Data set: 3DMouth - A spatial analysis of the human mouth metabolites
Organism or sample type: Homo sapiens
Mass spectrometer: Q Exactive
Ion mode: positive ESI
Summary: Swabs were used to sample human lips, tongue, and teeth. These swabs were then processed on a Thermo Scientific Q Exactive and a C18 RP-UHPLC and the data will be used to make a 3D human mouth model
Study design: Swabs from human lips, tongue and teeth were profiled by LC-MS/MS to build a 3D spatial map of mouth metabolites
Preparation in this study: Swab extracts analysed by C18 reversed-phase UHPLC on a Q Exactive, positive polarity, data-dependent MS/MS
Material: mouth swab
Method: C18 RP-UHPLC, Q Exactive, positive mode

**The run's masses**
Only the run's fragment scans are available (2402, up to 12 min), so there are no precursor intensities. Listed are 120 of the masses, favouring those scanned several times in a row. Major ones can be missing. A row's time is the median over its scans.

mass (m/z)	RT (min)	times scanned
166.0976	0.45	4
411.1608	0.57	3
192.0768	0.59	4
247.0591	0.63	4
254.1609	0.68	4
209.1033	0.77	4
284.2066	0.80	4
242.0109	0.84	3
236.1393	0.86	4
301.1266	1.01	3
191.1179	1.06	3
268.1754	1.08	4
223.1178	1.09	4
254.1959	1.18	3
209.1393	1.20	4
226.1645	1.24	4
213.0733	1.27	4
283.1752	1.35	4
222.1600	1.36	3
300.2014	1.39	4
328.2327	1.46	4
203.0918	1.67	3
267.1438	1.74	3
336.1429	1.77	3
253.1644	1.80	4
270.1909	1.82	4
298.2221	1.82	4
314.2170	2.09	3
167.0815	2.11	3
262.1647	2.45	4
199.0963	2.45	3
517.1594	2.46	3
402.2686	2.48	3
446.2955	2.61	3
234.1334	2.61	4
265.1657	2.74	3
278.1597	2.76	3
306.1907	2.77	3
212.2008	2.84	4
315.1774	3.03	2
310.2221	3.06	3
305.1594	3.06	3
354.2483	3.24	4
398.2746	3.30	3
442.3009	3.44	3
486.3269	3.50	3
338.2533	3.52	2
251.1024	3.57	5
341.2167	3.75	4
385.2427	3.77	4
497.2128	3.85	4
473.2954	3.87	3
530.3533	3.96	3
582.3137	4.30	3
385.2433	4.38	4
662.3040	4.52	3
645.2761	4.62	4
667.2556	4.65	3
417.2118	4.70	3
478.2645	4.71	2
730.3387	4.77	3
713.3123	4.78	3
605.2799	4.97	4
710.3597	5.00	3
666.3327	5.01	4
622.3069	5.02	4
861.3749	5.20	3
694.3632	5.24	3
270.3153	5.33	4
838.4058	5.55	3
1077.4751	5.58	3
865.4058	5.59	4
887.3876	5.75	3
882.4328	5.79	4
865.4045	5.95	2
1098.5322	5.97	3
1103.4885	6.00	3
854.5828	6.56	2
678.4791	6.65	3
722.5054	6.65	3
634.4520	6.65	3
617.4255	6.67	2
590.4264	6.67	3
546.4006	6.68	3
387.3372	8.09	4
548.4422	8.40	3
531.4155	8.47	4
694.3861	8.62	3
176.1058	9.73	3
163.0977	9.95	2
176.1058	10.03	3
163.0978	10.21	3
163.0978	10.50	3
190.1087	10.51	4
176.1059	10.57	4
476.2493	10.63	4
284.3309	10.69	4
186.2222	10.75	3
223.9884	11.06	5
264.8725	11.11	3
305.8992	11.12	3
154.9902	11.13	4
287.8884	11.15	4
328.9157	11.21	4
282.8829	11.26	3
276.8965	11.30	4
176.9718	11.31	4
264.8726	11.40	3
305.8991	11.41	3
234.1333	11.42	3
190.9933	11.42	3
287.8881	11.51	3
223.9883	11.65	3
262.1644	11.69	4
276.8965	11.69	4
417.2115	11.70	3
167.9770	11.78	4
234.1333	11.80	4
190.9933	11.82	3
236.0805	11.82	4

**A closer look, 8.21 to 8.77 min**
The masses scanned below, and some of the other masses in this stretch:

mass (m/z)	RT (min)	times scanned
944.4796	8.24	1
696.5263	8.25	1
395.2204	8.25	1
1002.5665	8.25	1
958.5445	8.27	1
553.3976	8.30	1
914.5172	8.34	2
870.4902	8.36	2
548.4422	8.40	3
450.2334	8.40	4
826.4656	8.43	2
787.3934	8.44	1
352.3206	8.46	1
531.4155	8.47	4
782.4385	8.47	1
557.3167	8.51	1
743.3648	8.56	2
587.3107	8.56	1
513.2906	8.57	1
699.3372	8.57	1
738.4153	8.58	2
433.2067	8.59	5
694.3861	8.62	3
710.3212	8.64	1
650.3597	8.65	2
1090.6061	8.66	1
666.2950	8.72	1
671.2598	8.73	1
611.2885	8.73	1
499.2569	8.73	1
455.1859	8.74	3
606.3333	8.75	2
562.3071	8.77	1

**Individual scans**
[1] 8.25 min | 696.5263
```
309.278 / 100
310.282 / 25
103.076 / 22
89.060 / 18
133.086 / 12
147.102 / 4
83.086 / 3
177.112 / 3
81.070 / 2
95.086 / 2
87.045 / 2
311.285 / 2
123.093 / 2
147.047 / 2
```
[M+NH4]+ of C36H70O11; a weak lead is CCCCCCCCC=CCCCCCCCC(=O)OCCOCCOCCOCCOCCOCCOCCOCCOCCO or something close to it.
Peaks:
- 309.278 C20H37O2+
- 147.102 C7H15O3+
- 103.076 C5H11O2+
- 89.060 C4H9O2+

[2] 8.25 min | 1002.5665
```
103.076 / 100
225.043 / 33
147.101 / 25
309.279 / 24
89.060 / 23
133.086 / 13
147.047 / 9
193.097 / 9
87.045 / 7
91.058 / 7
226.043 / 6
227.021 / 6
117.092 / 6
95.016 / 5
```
By mass alone: 89.060 C4H9O2+, 87.045 C4H7O2+.

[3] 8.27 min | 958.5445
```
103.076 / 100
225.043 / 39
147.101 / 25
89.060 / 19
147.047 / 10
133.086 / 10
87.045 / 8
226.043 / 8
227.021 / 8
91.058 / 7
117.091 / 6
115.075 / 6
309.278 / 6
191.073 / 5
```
By mass alone: 89.060 C4H9O2+, 87.045 C4H7O2+.

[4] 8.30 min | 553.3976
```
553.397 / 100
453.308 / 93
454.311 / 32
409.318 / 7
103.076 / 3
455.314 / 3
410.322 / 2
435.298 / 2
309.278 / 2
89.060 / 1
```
Likely formula C32H54N2O4 ([M+Na]+, ion C32H54N2NaO4+). Another ion of the same compound would help confirm this.
Peaks:
- 553.397 C32H54N2NaO4+ (precursor)
- 453.308 C26H42N2NaO3+
- 409.318 C25H42N2NaO+

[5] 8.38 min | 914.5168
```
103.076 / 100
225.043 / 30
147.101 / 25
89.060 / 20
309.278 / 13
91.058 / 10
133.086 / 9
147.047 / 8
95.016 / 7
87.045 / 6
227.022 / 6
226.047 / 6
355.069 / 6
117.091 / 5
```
By mass alone: 89.060 C4H9O2+, 87.045 C4H7O2+.

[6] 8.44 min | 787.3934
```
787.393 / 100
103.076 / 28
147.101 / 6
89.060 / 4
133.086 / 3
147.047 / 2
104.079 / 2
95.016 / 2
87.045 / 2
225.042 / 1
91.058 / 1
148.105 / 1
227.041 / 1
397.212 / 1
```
By mass alone: 89.060 C4H9O2+, 87.045 C4H7O2+.

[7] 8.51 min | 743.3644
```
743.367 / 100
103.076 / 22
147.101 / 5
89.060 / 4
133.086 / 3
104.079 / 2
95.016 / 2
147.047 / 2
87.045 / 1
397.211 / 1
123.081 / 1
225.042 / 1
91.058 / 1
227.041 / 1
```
By mass alone: 89.060 C4H9O2+, 87.045 C4H7O2+.

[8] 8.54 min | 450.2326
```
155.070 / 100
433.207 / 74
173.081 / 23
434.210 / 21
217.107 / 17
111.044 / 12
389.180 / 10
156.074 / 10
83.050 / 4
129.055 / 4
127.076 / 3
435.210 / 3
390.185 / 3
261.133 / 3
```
Likely 1,4,7,14,17,20-hexaoxacyclohexacosane-8,13,21,26-tetrone, O=C1CCCCC(=O)OCCOCCOC(=O)CCCCC(=O)OCCOCCO1 (C20H32O10, [M+NH4]+).
Ranked candidates for C20H32O10 [M+NH4]+:
- 1,4,7,14,17,20-hexaoxacyclohexacosane-8,13,21,26-tetrone, O=C1CCCCC(=O)OCCOCCOC(=O)CCCCC(=O)OCCOCCO1, p=0.74
- not listed, p=0.26
Peaks:
- 433.207 C20H33O10+
- 389.180 C18H29O9+
- 217.107 C10H17O5+
- 111.044 C6H7O2+
- 83.050 C5H7O+

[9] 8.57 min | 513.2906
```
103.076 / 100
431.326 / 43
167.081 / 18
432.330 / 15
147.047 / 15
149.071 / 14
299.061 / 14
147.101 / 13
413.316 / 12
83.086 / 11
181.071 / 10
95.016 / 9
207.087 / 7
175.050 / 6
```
By mass alone: 83.086 C6H11+.

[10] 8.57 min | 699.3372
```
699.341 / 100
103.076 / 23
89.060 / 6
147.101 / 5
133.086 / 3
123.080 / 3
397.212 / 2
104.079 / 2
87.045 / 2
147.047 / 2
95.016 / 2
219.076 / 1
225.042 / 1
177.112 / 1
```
By mass alone: 89.060 C4H9O2+, 87.045 C4H7O2+.

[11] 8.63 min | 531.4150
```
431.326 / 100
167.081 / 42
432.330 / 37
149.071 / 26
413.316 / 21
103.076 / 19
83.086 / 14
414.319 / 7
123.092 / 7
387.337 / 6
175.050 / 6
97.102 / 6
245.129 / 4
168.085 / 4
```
Likely formula C32H54N2O4 ([M+H]+, ion C32H55N2O4+).
Peaks:
- 431.326 C26H43N2O3+
- 413.316 C26H41N2O2+
- 387.337 C25H43N2O+
- 245.129 C14H17N2O2+
- 175.050 C9H7N2O2+
- 167.081 C8H11N2O2+
- 149.071 C8H9N2O+
- 123.092 C7H11N2+
- 103.076 C5H11O2+
- 97.102 C7H13+
- 83.086 C6H11+

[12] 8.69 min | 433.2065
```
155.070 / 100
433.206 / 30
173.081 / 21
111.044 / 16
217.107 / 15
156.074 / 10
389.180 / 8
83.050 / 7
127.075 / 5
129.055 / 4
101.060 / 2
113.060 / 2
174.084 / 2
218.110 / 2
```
Tentatively 1,4,7,14,17,20-hexaoxacyclohexacosane-8,13,21,26-tetrone, O=C1CCCCC(=O)OCCOCCOC(=O)CCCCC(=O)OCCOCCO1 (C20H32O10, [M+H]+). Class: Carboxylic acids and derivatives.
Ranked candidates for C20H32O10 [M+H]+:
- 1,4,7,14,17,20-hexaoxacyclohexacosane-8,13,21,26-tetrone, O=C1CCCCC(=O)OCCOCCOC(=O)CCCCC(=O)OCCOCCO1, p=0.67
- not listed, p=0.33
Peaks:
- 433.206 C20H33O10+ (precursor)
- 389.180 C18H29O9+
- 217.107 C10H17O5+
- 127.075 C7H11O2+
- 111.044 C6H7O2+
- 83.050 C5H7O+

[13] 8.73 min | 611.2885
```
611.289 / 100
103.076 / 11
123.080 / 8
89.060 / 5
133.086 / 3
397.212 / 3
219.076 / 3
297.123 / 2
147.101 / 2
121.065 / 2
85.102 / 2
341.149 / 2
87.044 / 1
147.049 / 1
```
By mass alone: 89.060 C4H9O2+, 87.044 C4H7O2+, 85.102 C6H13+.

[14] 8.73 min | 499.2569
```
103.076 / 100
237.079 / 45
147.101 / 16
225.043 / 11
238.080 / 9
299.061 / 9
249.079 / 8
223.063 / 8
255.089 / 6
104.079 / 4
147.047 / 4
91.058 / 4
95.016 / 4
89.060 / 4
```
Formula candidates: C22H43O10S+, score 0.55. The first would be C22H42O10S as [M+H]+. Under C22H43O10S+: peaks explained: 255.089 C9H19O6S+, 249.079 C10H17O5S+, 237.079 C9H17O5S+, 225.043 C7H13O6S+, 223.063 C8H15O5S+, 147.101 C7H15O3+, 103.076 C5H11O2+.

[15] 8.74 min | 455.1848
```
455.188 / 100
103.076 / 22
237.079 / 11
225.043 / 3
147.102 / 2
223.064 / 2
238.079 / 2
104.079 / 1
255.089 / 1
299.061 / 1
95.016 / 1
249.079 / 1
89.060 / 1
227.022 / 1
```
Formula candidates: C21H31N2O7S+, score 0.17.

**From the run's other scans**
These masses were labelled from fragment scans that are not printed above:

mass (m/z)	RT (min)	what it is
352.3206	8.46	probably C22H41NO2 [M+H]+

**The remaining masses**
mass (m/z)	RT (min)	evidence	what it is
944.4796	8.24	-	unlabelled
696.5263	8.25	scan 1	tentatively CCCCCCCCC=CCCCCCCCC(=O)OCCOCCOCCOCCOCCOCCOCCOCCOCCO or an isomer, C36H70O11 [M+NH4]+, usually a lab contaminant
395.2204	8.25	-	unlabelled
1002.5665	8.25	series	probably a PEG-type polymer or detergent, one of a series with steps of C2H4O
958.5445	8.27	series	probably a PEG-type polymer or detergent, one of a series with steps of C2H4O
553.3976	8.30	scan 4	probably C32H54N2O4 [M+Na]+
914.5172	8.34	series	probably a PEG-type polymer or detergent, one of a series with steps of C2H4O
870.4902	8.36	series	probably a PEG-type polymer or detergent, one of a series with steps of C2H4O
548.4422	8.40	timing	probably [M+NH4]+ of the molecule that gives 531.4155 (C32H54N2O4)
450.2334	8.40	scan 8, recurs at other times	likely 1,4,7,14,17,20-hexaoxacyclohexacosane-8,13,21,26-tetrone, C20H32O10 [M+NH4]+, usually a lab contaminant (perhaps background, or a peak's tail)
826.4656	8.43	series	probably a PEG-type polymer or detergent, one of a series with steps of C2H4O
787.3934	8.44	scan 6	unlabelled
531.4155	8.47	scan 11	probably C32H54N2O4 [M+H]+
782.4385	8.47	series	probably a PEG-type polymer or detergent, one of a series with steps of C2H4O
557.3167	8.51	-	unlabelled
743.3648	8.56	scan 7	unlabelled
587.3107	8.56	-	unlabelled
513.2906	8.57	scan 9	unlabelled
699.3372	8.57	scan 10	unlabelled
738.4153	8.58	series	probably a PEG-type polymer or detergent, one of a series with steps of C2H4O
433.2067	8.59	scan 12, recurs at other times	tentatively 1,4,7,14,17,20-hexaoxacyclohexacosane-8,13,21,26-tetrone, C20H32O10 [M+H]+, usually a lab contaminant (perhaps background, or a peak's tail)
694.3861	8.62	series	probably a PEG-type polymer or detergent, one of a series with steps of C2H4O
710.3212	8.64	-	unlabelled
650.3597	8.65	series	probably a PEG-type polymer or detergent, one of a series with steps of C2H4O
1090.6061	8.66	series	probably a PEG-type polymer or detergent, one of a series with steps of C2H4O
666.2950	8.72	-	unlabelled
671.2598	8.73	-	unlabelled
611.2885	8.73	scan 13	unlabelled
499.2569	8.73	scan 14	unlabelled
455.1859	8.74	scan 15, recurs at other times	unlabelled (perhaps background, or a peak's tail)
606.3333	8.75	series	probably a PEG-type polymer or detergent, one of a series with steps of C2H4O
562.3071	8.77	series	probably a PEG-type polymer or detergent, one of a series with steps of C2H4O

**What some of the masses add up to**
- At 8.47 min, 2 masses probably come from one molecule, C32H54N2O4: 531.4155 [M+H]+ and 548.4422 [M+NH4]+.